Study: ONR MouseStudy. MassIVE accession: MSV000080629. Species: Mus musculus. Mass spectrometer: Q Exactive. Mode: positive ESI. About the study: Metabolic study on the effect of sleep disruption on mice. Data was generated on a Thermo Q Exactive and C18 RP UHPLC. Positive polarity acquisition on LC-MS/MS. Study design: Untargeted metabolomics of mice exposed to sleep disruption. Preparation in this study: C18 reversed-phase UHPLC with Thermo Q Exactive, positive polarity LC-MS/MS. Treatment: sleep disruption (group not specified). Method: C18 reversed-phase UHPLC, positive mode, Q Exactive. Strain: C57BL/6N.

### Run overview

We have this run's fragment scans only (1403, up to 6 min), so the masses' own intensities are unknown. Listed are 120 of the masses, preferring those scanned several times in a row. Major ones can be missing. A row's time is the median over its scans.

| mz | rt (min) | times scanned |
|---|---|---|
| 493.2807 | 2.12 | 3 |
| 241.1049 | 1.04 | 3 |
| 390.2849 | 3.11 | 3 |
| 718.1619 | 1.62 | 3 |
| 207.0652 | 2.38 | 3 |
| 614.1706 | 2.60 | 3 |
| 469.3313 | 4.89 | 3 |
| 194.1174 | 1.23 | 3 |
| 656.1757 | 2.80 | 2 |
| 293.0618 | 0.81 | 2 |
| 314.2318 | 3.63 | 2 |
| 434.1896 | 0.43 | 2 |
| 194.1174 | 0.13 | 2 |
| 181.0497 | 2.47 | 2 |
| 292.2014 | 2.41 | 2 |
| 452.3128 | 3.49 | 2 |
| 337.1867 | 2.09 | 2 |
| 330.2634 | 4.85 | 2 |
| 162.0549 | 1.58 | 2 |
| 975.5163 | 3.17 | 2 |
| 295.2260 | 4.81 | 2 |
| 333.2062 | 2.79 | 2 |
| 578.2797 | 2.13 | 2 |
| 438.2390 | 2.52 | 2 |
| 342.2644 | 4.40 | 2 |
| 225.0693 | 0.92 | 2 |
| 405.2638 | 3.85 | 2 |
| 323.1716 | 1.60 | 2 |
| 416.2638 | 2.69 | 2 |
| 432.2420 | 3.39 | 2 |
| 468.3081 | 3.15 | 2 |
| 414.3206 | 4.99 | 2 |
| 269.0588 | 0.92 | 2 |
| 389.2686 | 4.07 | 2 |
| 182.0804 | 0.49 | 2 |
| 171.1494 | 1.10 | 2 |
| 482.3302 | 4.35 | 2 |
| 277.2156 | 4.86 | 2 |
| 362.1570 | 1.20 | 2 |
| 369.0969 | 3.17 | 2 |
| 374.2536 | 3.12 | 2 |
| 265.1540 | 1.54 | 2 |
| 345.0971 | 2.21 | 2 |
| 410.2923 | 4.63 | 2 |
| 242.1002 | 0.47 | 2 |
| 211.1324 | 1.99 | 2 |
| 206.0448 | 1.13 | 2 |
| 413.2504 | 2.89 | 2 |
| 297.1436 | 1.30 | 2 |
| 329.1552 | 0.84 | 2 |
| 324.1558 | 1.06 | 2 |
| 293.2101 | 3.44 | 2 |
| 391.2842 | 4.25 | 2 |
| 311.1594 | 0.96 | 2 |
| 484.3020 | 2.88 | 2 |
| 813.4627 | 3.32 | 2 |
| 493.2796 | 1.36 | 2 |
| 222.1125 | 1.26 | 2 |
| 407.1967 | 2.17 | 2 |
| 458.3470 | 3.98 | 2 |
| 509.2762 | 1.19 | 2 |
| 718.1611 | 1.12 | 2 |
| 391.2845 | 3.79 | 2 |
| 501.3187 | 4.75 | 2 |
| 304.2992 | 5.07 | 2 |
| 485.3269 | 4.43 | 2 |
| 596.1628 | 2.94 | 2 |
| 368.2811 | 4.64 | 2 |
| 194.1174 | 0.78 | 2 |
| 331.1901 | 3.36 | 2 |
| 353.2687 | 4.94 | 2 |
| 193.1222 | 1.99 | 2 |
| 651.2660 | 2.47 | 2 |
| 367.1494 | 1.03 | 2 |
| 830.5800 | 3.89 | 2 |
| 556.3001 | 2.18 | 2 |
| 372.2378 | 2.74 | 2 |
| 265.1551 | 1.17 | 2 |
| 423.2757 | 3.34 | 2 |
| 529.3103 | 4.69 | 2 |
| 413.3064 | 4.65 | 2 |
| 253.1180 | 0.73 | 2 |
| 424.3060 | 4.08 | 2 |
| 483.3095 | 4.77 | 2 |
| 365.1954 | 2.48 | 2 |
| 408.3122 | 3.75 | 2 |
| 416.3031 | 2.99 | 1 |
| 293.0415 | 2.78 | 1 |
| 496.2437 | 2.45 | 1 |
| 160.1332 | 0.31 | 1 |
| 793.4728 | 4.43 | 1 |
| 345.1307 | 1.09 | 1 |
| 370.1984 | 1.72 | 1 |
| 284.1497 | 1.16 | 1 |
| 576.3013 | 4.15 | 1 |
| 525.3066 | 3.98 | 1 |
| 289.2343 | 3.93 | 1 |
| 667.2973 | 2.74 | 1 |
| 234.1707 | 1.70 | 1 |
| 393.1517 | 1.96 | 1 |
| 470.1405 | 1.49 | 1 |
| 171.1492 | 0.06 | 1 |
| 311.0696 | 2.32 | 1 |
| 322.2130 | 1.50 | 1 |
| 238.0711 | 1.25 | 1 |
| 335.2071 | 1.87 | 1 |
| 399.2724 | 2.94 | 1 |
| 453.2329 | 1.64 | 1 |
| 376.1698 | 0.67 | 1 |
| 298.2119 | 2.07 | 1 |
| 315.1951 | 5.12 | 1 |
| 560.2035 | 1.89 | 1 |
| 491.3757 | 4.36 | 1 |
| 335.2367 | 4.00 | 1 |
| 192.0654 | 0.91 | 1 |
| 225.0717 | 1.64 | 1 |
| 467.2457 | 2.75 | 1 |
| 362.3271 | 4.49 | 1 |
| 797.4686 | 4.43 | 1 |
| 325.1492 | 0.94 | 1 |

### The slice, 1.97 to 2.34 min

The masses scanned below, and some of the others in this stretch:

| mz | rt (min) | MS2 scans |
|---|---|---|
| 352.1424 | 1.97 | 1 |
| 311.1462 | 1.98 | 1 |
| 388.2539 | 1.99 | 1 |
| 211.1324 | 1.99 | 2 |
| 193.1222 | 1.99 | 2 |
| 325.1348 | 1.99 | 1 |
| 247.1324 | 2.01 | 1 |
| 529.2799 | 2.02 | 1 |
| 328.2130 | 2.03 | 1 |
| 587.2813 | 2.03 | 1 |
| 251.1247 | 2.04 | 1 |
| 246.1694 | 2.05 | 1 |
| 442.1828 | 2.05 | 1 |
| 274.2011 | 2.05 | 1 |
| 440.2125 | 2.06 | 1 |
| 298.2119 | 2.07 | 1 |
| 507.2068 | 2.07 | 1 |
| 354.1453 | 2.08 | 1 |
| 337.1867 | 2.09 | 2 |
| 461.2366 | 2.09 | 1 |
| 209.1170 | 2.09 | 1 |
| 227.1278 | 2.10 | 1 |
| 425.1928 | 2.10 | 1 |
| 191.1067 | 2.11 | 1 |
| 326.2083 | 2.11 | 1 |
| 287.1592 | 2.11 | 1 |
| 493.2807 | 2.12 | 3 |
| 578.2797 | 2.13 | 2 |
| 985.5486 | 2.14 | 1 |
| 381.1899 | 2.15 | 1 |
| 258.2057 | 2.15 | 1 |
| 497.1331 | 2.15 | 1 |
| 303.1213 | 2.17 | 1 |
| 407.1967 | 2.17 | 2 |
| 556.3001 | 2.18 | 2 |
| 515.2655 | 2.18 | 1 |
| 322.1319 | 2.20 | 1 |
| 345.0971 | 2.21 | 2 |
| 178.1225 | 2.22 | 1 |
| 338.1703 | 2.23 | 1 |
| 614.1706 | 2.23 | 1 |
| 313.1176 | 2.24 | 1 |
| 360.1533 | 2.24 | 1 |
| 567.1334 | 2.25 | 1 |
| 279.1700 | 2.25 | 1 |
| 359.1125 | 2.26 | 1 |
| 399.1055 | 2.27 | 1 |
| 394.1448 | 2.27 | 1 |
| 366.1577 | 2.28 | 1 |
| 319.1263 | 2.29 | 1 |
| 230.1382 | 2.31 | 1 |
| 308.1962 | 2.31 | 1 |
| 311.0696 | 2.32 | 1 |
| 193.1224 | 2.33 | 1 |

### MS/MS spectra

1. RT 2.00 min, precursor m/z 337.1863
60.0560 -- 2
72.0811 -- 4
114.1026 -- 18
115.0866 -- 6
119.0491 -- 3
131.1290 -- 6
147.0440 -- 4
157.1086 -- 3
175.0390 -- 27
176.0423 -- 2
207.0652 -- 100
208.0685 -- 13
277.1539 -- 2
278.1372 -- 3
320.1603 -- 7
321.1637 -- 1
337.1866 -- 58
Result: Tentatively Sinapoylagmatine, COc1cc(C=CC(=O)NCCCCN=C(N)N)cc(OC)c1O (C16H24N4O4, [M+H]+). Estimated probability 0.64. Likely class: Cinnamic acids and derivatives.
Structure candidates for C16H24N4O4 [M+H]+, most likely first: Sinapoylagmatine, COc1cc(C=CC(=O)NCCCCN=C(N)N)cc(OC)c1O, p=64%; other, p=36%
Peak formulas, by exact mass: 337.1866 = C16H25N4O4+ (precursor); 320.1603 = C16H22N3O4+ (NH3 lost); 207.0652 = C11H11O4+ (C5H14N4 lost); 175.0390 = C10H7O3+ (C6H18N4O lost); 147.0440 = C9H7O2+ (C7H18N4O2 lost); 131.1290 = C5H15N4+; 115.0866 = C5H11N2O+; 114.1026 = C5H12N3+

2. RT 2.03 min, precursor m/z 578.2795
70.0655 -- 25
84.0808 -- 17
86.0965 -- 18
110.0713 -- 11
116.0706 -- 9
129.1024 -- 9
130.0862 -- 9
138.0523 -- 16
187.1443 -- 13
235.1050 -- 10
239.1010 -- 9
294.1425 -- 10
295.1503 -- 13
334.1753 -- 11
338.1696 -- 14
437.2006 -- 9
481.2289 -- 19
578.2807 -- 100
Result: Likely formula C25H41N5O9 ([M+Na]+, ion C25H41N5NaO9+). Estimated probability 0.88.
Peak formulas, by exact mass: 578.2807 = C25H41N5NaO9+ (precursor); 239.1010 = C9H16N2NaO4+; 187.1443 = C9H19N2O2+; 138.0523 = C5H9NNaO2+; 130.0862 = C6H12NO2+; 129.1024 = C6H13N2O+; 116.0706 = C5H10NO2+; 110.0713 = C5H8N3+; 86.0965 = C5H12N+; 84.0808 = C5H10N+; 70.0655 = C4H8N+

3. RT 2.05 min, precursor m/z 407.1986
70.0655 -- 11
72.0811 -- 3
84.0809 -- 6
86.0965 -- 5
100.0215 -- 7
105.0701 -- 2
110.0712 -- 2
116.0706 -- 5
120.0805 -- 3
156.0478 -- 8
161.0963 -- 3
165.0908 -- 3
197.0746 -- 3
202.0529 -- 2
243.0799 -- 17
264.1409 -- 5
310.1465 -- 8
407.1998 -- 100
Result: Fragments with one fitting formula: 120.0805 C8H10N+, 116.0706 C5H10NO2+, 105.0701 C8H9+, 86.0965 C5H12N+, 84.0809 C5H10N+, 72.0811 C4H10N+, 70.0655 C4H8N+. Tentative formulas, best first: C21H31N2O4S+ 0.19.

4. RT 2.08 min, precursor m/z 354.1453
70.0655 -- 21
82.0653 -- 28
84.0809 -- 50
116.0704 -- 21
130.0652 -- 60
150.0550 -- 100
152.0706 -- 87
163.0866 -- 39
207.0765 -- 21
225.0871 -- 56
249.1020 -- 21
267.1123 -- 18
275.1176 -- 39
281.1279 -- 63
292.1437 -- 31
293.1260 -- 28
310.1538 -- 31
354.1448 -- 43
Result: Tentatively Cc1ncc(CO)c(C2NC(C(=O)O)Cc3c2[nH]c2ccccc32)c1O (C19H19N3O4, [M+H]+). Estimated probability 0.53.
Structure candidates for C19H19N3O4 [M+H]+, most likely first: Cc1ncc(CO)c(C2NC(C(=O)O)Cc3c2[nH]c2ccccc32)c1O, p=53%; other, p=47%
Peak formulas, by exact mass: 354.1448 = C19H20N3O4+ (precursor); 310.1538 = C18H20N3O2+ (CO2 lost); 292.1437 = C18H18N3O+ (CH2O3 lost); 281.1279 = C17H17N2O2+ (C2H3NO2 lost); 275.1176 = C18H15N2O+ (CH5NO3 lost); 267.1123 = C16H15N2O2+ (C3H5NO2 lost); 249.1020 = C16H13N2O+ (C3H7NO3 lost); 225.0871 = C10H13N2O4+ (C9H7N lost); 207.0765 = C10H11N2O3+ (C9H9NO lost); 163.0866 = C9H11N2O+ (C10H9NO3 lost); 152.0706 = C8H10NO2+; 150.0550 = C8H8NO2+; 130.0652 = C9H8N+; 116.0704 = C5H10NO2+; 84.0809 = C5H10N+; 82.0653 = C5H8N+; 70.0655 = C4H8N+

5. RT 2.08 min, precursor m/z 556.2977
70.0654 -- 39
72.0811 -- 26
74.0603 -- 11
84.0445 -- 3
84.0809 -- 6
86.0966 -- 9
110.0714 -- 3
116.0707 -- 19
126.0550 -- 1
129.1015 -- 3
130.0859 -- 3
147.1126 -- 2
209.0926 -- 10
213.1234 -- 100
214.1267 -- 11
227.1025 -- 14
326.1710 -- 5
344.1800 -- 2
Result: Appears at about the same time as scan 2, and the two masses fit one molecule, C25H41N5O9, as [M+Na]+ there and [M+H]+ here. So this ion is probably C25H42N5O9+.
Structure candidates for C25H41N5O9 [M+H]+, most likely first: CC(=O)NC(C(=O)NC(C(=O)NC(C(=O)N1CCCC1C(=O)N1CCCC1C(=O)O)C(C)C)C(C)O)C(C)O (in silico), p=20%; other, p=80%
Peak formulas, by exact mass: 326.1710 = C15H24N3O5+; 227.1025 = C10H15N2O4+; 213.1234 = C10H17N2O3+; 209.0926 = C10H13N2O3+; 116.0707 = C5H10NO2+; 86.0966 = C5H12N+; 84.0809 = C5H10N+; 74.0603 = C3H8NO+; 72.0811 = C4H10N+; 70.0654 = C4H8N+

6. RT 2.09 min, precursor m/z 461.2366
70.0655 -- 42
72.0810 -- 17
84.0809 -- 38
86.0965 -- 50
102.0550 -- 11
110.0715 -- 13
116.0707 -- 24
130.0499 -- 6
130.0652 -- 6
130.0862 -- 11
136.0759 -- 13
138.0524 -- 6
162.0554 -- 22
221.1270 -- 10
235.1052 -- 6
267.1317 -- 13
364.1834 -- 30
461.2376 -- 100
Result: Fragments with one fitting formula: 130.0652 C9H8N+, 130.0499 C5H8NO3+, 116.0707 C5H10NO2+, 102.0550 C4H8NO2+, 86.0965 C5H12N+, 84.0809 C5H10N+, 72.0810 C4H10N+, 70.0655 C4H8N+.

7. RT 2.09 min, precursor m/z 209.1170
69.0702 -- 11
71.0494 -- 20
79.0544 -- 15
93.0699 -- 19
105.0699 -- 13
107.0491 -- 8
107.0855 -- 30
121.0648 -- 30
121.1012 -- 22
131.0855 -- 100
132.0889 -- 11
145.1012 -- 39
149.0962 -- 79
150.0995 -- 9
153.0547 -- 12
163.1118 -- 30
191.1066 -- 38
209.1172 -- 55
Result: Composition C12H17O3+; not identified further. Estimated probability 1.00.
Peak formulas, by exact mass: 209.1172 = C12H17O3+ (precursor); 191.1066 = C12H15O2+ (H2O lost); 163.1118 = C11H15O+ (CH2O2 lost); 153.0547 = C8H9O3+ (C4H8 lost); 149.0962 = C10H13O+ (C2H4O2 lost); 145.1012 = C11H13+ (CH2O2 + H2O lost); 131.0855 = C10H11+ (C2H6O3 lost); 121.1012 = C9H13+ (C3H4O3 lost); 121.0648 = C8H9O+ (C4H8O2 lost); 107.0855 = C8H11+ (C4H6O3 lost); 107.0491 = C7H7O+ (C5H10O2 lost); 105.0699 = C8H9+ (C4H8O3 lost); 93.0699 = C7H9+ (C5H8O3 lost); 79.0544 = C6H7+ (C6H10O3 lost); 71.0494 = C4H7O+ (C8H10O2 lost); 69.0702 = C5H9+ (C7H8O3 lost)

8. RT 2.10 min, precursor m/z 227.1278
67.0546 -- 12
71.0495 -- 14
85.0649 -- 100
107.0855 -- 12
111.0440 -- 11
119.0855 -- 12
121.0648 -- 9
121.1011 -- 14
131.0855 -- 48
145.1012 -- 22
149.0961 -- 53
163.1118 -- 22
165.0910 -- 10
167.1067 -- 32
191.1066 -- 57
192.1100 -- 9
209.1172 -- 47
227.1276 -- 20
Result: C12H18O4, [M+H]+: 12-hydroxyjasmonic acid or an isomer (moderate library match). O=C(O)CC1CCC(=O)C1CC=CCCO. (Fatty Acyls).
Peak formulas, by exact mass: 227.1276 = C12H19O4+ (precursor); 209.1172 = C12H17O3+ (H2O lost); 191.1066 = C12H15O2+ (2 H2O lost); 167.1067 = C10H15O2+ (C2H4O2 lost); 165.0910 = C10H13O2+ (C2H6O2 lost); 163.1118 = C11H15O+ (CH2O2 + H2O lost); 149.0961 = C10H13O+ (C2H6O3 lost); 145.1012 = C11H13+; 131.0855 = C10H11+; 119.0855 = C9H11+ (C3H8O4 lost); 111.0440 = C6H7O2+ (C6H12O2 lost); 85.0649 = C5H9O+ (C7H10O3 lost); 71.0495 = C4H7O+ (C8H12O3 lost); 67.0546 = C5H7+ (C7H12O4 lost)

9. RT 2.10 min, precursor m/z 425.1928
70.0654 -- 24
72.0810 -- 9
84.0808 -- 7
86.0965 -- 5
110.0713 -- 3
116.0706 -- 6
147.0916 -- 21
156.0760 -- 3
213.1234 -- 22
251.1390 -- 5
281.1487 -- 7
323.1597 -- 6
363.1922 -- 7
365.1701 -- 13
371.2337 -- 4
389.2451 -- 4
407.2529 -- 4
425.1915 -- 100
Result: Fragments with one fitting formula: 156.0760 C6H10N3O2+, 147.0916 C9H11N2+, 116.0706 C5H10NO2+, 86.0965 C5H12N+, 84.0808 C5H10N+, 72.0810 C4H10N+, 70.0654 C4H8N+. Tentative formulas, best first: C19H26N6NaO4+ 0.32.

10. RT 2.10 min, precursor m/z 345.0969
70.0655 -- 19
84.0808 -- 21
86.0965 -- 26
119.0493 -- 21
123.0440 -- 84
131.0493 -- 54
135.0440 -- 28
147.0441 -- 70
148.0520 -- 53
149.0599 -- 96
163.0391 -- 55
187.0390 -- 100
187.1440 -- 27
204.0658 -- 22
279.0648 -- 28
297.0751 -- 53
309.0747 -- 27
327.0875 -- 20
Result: Mass differences fit H2O to 327.0875, 2 H2O to 309.0747. Fragments with one fitting formula: 86.0965 C5H12N+, 84.0808 C5H10N+, 70.0655 C4H8N+.

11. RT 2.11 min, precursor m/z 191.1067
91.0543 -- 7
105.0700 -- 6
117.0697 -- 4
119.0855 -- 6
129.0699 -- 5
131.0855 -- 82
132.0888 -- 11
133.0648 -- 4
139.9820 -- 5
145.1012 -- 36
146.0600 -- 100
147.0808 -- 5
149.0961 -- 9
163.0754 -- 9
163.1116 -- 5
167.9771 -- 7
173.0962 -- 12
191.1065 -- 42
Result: Elutes with scan 8, and the two masses fit one molecule, C12H18O4, as [M+H]+ there and [M+H-2H2O]+ here. That would make the ion C12H15O2+.
Peak formulas, by exact mass: 191.1065 = C12H15O2+ (precursor); 173.0962 = C12H13O+ (H2O lost); 163.1116 = C11H15O+ (CO lost); 163.0754 = C10H11O2+ (C2H4 lost); 149.0961 = C10H13O+ (C2H2O lost); 147.0808 = C10H11O+ (C2H4O lost); 145.1012 = C11H13+ (CH2O2 lost); 133.0648 = C9H9O+ (C3H6O lost); 131.0855 = C10H11+ (C2H4O2 lost); 129.0699 = C10H9+ (C2H6O2 lost); 119.0855 = C9H11+ (C3H4O2 lost); 117.0697 = C9H9+ (C3H6O2 lost); 105.0700 = C8H9+ (C4H6O2 lost); 91.0543 = C7H7+ (C5H8O2 lost)

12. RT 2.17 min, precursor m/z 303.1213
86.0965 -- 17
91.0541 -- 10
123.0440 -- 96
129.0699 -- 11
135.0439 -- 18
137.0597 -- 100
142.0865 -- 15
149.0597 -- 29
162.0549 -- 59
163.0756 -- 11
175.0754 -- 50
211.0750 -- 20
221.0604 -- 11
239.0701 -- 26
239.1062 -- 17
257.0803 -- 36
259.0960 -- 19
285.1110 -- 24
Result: Mass differences fit H2O to 285.1110, C2H6O to 257.0803, CH2O2 + H2O to 239.1062. Tentative formulas, best first: C11H20N4O4P+ 0.74. Top candidate: [M+H]+ of C11H19N4O4P. Assuming C11H20N4O4P+: assigned ions: 285.1110 C11H18N4O3P+, 259.0960 C9H16N4O3P+, 257.0803 C9H14N4O3P+, 91.0541 C7H7+, 86.0965 C5H12N+.

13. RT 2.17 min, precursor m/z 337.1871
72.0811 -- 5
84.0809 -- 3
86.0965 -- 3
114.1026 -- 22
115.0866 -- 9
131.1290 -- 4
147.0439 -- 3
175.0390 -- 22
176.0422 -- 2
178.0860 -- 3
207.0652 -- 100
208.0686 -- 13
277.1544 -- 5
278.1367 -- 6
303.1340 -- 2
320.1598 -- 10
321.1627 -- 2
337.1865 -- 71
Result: [M+H]+ of C16H24N4O4; probably Sinapoylagmatine, COc1cc(C=CC(=O)NCCCCN=C(N)N)cc(OC)c1O or a near isomer. Estimated probability 0.89. Likely class: Cinnamic acids and derivatives.
Structure candidates for C16H24N4O4 [M+H]+, most likely first: Sinapoylagmatine, COc1cc(C=CC(=O)NCCCCN=C(N)N)cc(OC)c1O, p=33%; other, p=67%
Peak formulas, by exact mass: 337.1865 = C16H25N4O4+ (precursor); 320.1598 = C16H22N3O4+ (NH3 lost); 277.1544 = C15H21N2O3+ (CH4N2O lost); 207.0652 = C11H11O4+ (C5H14N4 lost); 175.0390 = C10H7O3+ (C6H18N4O lost); 115.0866 = C5H11N2O+; 114.1026 = C5H12N3+; 72.0811 = C4H10N+

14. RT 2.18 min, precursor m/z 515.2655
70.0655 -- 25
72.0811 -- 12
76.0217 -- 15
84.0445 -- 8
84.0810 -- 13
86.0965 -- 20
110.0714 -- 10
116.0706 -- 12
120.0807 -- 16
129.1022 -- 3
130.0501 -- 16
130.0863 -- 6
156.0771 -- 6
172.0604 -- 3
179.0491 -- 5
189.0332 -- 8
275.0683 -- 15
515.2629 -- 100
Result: Fragments with one fitting formula: 130.0501 C5H8NO3+, 120.0807 C8H10N+, 116.0706 C5H10NO2+, 86.0965 C5H12N+, 84.0810 C5H10N+, 84.0445 C4H6NO+, 72.0811 C4H10N+, 70.0655 C4H8N+.

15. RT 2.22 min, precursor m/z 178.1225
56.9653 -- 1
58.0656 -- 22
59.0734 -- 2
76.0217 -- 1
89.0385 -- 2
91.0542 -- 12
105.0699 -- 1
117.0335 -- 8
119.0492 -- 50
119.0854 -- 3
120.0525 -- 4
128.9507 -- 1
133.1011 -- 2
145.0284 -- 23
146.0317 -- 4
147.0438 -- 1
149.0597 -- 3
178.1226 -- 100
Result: Composition C11H16NO+; not identified further. Estimated probability 1.00.
Structure candidates for C11H16NO [M]+, most likely first: (2-formylphenyl)methyl-trimethylazanium, C[N+](C)(C)Cc1ccccc1C=O, p=16%; trimethyl(phenacyl)azanium, C[N+](C)(C)CC(=O)c1ccccc1, p=9%; (3-formylphenyl)methyl-trimethylazanium, C[N+](C)(C)Cc1cccc(C=O)c1, p=6%; other, p=69%
Peak formulas, by exact mass: 178.1226 = C11H16NO+ (precursor); 133.1011 = C10H13+ (CH3NO lost); 119.0854 = C9H11+ (C2H5NO lost); 119.0492 = C8H7O+ (C3H9N lost); 91.0542 = C7H7+ (C4H9NO lost); 89.0385 = C7H5+ (C4H11NO lost); 58.0656 = C3H8N+ (C8H8O lost)

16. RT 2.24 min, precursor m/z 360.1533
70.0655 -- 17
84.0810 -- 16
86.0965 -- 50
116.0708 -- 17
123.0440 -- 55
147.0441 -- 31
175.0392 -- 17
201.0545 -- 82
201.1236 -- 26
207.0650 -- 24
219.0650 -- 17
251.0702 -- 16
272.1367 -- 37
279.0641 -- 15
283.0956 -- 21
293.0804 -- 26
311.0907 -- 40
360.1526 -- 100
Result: Fragments with one fitting formula: 116.0708 C5H10NO2+, 86.0965 C5H12N+, 84.0810 C5H10N+, 70.0655 C4H8N+.

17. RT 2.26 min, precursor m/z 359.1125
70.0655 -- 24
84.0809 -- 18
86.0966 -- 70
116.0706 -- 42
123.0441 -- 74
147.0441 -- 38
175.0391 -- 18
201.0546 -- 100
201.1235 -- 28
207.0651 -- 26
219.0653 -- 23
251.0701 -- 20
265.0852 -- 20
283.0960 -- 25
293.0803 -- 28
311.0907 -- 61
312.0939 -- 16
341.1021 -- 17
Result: Mass differences fit H2O to 341.1021. Fragments with one fitting formula: 116.0706 C5H10NO2+, 86.0966 C5H12N+, 84.0809 C5H10N+, 70.0655 C4H8N+.

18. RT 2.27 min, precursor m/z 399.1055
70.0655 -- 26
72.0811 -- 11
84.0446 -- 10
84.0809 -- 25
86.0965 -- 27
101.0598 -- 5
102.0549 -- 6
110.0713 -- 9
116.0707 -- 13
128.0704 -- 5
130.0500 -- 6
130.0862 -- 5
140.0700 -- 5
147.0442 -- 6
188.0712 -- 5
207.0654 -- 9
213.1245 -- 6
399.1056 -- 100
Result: Fragments with one fitting formula: 130.0500 C5H8NO3+, 116.0707 C5H10NO2+, 102.0549 C4H8NO2+, 86.0965 C5H12N+, 84.0809 C5H10N+, 84.0446 C4H6NO+, 72.0811 C4H10N+, 70.0655 C4H8N+.

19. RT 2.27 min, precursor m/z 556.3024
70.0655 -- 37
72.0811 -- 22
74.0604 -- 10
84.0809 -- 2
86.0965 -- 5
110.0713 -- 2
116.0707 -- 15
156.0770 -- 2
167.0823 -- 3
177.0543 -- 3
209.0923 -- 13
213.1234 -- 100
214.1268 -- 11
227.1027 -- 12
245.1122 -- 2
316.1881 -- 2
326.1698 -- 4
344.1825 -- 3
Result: This mass peaks at the same time as that of scan 2, and the two masses fit one molecule, C25H41N5O9, as [M+Na]+ there and [M+H]+ here. From this scan alone: Fragments with one fitting formula: 116.0707 C5H10NO2+, 74.0604 C3H8NO+, 72.0811 C4H10N+, 70.0655 C4H8N+.

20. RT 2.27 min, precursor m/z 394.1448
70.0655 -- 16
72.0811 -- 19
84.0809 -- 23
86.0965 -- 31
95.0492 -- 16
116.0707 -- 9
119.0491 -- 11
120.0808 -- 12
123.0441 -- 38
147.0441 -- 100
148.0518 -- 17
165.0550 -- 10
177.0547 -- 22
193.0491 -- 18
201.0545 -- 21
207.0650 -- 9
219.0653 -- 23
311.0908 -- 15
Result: Fragments with one fitting formula: 120.0808 C8H10N+, 116.0707 C5H10NO2+, 86.0965 C5H12N+, 84.0809 C5H10N+, 72.0811 C4H10N+, 70.0655 C4H8N+.

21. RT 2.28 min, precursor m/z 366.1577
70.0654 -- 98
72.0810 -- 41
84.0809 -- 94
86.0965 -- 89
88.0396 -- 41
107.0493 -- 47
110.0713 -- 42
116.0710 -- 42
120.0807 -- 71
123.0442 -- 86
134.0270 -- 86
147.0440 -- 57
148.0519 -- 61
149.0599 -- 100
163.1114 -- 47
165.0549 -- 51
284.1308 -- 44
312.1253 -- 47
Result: Mass differences fit 3 H2O to 312.1253. Tentative formulas, best first: C15H28NO7S+ 0.81. Top candidate: [M+H]+ of C15H27NO7S. Assuming C15H28NO7S+: assigned ions: 312.1253 C15H22NO4S+, 284.1308 C14H22NO3S+, 165.0549 C9H9O3+, 163.1114 C11H15O+, 149.0599 C9H9O2+, 147.0440 C9H7O2+, 134.0270 C4H8NO2S+, 123.0442 C7H7O2+, 120.0807 C8H10N+, 116.0710 C5H10NO2+, 107.0493 C7H7O+, 88.0396 C3H6NO2+, 86.0965 C5H12N+, 84.0809 C5H10N+, 72.0810 C4H10N+, 70.0654 C4H8N+.

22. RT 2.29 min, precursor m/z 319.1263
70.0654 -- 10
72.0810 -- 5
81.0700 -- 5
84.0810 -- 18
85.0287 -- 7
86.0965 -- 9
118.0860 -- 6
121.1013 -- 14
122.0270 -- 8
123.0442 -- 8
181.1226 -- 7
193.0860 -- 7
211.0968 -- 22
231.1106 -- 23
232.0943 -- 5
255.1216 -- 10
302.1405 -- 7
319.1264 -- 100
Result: Ion formula probably C14H20N2NaO5+. Estimated probability 0.68.
Peak formulas, by exact mass: 319.1264 = C14H20N2NaO5+ (precursor); 232.0943 = C11H15NNaO3+ (C3H5NO2 lost); 231.1106 = C11H16N2NaO2+ (C3H4O3 lost); 211.0968 = C11H15O4+ (C3H5N2NaO lost); 193.0860 = C11H13O3+ (C3H7N2NaO2 lost); 181.1226 = C11H17O2+ (C3H3N2NaO3 lost); 123.0442 = C7H7O2+ (C7H13N2NaO3 lost); 121.1013 = C9H13+ (C5H7N2NaO5 lost); 118.0860 = C5H12NO2+; 86.0965 = C5H12N+; 85.0287 = C4H5O2+; 84.0810 = C5H10N+; 81.0700 = C6H9+; 72.0810 = C4H10N+; 70.0654 = C4H8N+

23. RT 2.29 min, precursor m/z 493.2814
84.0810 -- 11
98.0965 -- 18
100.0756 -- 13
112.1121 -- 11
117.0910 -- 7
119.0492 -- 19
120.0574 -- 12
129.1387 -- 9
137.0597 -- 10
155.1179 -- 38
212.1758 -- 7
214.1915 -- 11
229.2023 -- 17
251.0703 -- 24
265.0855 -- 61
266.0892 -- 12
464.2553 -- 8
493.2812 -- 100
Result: Tentatively O=C1C2c3cc(ccc3OC2c2ccc(O)cc2)C2CC(O)=NCCCN1CCCCNCCCN2 or a related isomer (C28H36N4O4, [M+H]+). Estimated probability 0.51.
Structure candidates for C28H36N4O4 [M+H]+, most likely first: O=C1C2c3cc(ccc3OC2c2ccc(O)cc2)C2CC(O)=NCCCN1CCCCNCCCN2, p=35%; O=C1CC2NCCCNCCCCN(CCCN1)C(=O)C=Cc1ccc(O)c(c1)Oc1ccc2cc1, p=12%; O=C1CC2NCCCNCCCCN(CCCN1)C(=O)C1c3c(cccc32)OC1c1ccc(O)cc1, p=11%; O=C1CC2NCCCCNCCCN(CCCN1)C(=O)C1c3cc2ccc3OC1c1ccc(O)cc1, p=6%; other, p=36%
Peak formulas, by exact mass: 493.2812 = C28H37N4O4+ (precursor); 464.2553 = C27H34N3O4+ (CH3N lost); 265.0855 = C17H13O3+; 251.0703 = C16H11O3+; 229.2023 = C11H25N4O+; 214.1915 = C11H24N3O+; 212.1758 = C11H22N3O+; 155.1179 = C8H15N2O+; 137.0597 = C8H9O2+; 129.1387 = C7H17N2+; 120.0574 = C8H8O+•; 119.0492 = C8H7O+; 117.0910 = C6H13O2+; 112.1121 = C7H14N+; 100.0756 = C5H10NO+; 98.0965 = C6H12N+; 84.0810 = C5H10N+

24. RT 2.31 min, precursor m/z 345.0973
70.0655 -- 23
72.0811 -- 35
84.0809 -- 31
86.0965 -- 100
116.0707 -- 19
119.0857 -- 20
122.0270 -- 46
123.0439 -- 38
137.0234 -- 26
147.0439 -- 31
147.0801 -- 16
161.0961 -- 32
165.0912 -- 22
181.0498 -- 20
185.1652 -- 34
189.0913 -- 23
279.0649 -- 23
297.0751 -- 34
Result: Fragments with one fitting formula: 119.0857 C9H11+, 116.0707 C5H10NO2+, 86.0965 C5H12N+, 84.0809 C5H10N+, 72.0811 C4H10N+, 70.0655 C4H8N+.

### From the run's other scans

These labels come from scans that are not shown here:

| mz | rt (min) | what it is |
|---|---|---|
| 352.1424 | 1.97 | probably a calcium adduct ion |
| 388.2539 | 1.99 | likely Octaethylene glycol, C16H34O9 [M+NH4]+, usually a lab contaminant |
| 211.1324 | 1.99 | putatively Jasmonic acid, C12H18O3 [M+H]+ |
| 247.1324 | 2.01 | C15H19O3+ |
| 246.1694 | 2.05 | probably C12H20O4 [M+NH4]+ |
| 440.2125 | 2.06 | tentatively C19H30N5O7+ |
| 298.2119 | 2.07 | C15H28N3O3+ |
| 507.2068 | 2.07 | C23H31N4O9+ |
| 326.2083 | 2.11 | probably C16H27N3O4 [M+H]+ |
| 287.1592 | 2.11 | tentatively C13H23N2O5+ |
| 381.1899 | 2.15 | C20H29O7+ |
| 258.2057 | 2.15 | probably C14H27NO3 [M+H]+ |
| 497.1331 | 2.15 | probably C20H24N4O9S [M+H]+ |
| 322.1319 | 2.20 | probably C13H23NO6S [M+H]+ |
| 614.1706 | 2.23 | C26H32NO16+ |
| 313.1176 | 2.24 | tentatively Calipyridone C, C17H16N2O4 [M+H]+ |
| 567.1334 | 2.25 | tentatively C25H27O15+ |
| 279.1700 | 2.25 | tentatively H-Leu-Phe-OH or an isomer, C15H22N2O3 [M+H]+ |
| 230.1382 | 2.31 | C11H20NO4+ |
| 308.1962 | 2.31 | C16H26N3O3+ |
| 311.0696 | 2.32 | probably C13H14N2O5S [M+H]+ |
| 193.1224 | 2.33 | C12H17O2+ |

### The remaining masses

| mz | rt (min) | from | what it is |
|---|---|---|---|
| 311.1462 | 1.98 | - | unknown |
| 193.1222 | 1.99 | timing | probably [M+H-H2O]+ of the molecule that gives 211.1324 (putatively Jasmonic acid) |
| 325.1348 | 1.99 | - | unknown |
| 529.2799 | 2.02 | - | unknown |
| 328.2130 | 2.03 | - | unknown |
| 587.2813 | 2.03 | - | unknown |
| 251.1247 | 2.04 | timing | probably [M+Na]+ of the molecule that gives 246.1694 (C12H20O4) |
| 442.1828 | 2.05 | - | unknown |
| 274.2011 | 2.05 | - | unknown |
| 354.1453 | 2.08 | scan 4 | tentatively Cc1ncc(CO)c(C2NC(C(=O)O)Cc3c2[nH]c2ccccc32)c1O, C19H19N3O4 [M+H]+ |
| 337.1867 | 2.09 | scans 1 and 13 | likely Sinapoylagmatine or an isomer, C16H24N4O4 [M+H]+ |
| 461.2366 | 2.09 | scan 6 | unknown |
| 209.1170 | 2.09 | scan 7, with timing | probably [M+H-H2O]+ of the molecule that gives 227.1278 (tentatively 12-hydroxyjasmonic acid or an isomer) |
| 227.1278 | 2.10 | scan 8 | tentatively 12-hydroxyjasmonic acid or an isomer, C12H18O4 [M+H]+ |
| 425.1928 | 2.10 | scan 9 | unknown |
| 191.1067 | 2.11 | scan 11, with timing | probably [M+H-2H2O]+ of the molecule that gives 227.1278 (tentatively 12-hydroxyjasmonic acid or an isomer) |
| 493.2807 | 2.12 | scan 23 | tentatively O=C1C2c3cc(ccc3OC2c2ccc(O)cc2)C2CC(O)=NCCCN1CCCCNCCCN2 or an isomer, C28H36N4O4 [M+H]+ |
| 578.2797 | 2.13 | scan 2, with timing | probably [M+Na]+ of the molecule that gives 556.3001 (C25H41N5O9) |
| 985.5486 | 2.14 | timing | probably [2M+H]+ of the molecule that gives 493.2807 (C28H36N4O4) |
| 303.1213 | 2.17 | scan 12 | unknown |
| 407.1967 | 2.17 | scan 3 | unknown |
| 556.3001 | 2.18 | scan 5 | probably C25H41N5O9 [M+H]+ |
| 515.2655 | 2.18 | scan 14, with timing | probably [M+Na]+ of the molecule that gives 493.2807 (C28H36N4O4) |
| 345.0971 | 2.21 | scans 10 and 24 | unknown |
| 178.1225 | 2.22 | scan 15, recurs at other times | C11H16NO+ (perhaps background, or a peak's tail) |
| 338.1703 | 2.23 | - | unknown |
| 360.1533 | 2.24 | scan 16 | unknown |
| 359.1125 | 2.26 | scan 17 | unknown |
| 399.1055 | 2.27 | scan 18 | unknown |
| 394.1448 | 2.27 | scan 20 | unknown |
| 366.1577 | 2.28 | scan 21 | unknown |
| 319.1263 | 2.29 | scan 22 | tentatively C14H20N2NaO5+ |

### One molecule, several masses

- At 1.99 min, 2 masses probably come from one molecule, putatively Jasmonic acid (C12H18O3): 211.1324 [M+H]+ and 193.1222 [M+H-H2O]+.
- At 2.05 min, 2 masses probably come from one molecule, C12H20O4: 246.1694 [M+NH4]+ and 251.1247 [M+Na]+.
- At 2.10 min, 3 masses probably come from one molecule, tentatively 12-hydroxyjasmonic acid or an isomer (C12H18O4): 227.1278 [M+H]+, 209.1170 [M+H-H2O]+ and 191.1067 [M+H-2H2O]+.
- At 2.12 min, 3 masses probably come from one molecule, tentatively O=C1C2c3cc(ccc3OC2c2ccc(O)cc2)C2CC(O)=NCCCN1CCCCNCCCN2 or an isomer (C28H36N4O4): 493.2807 [M+H]+, 515.2655 [M+Na]+ and 985.5486 [2M+H]+.
- At 2.18 min, 2 masses probably come from one molecule, C25H41N5O9: 556.3001 [M+H]+ and 578.2797 [M+Na]+.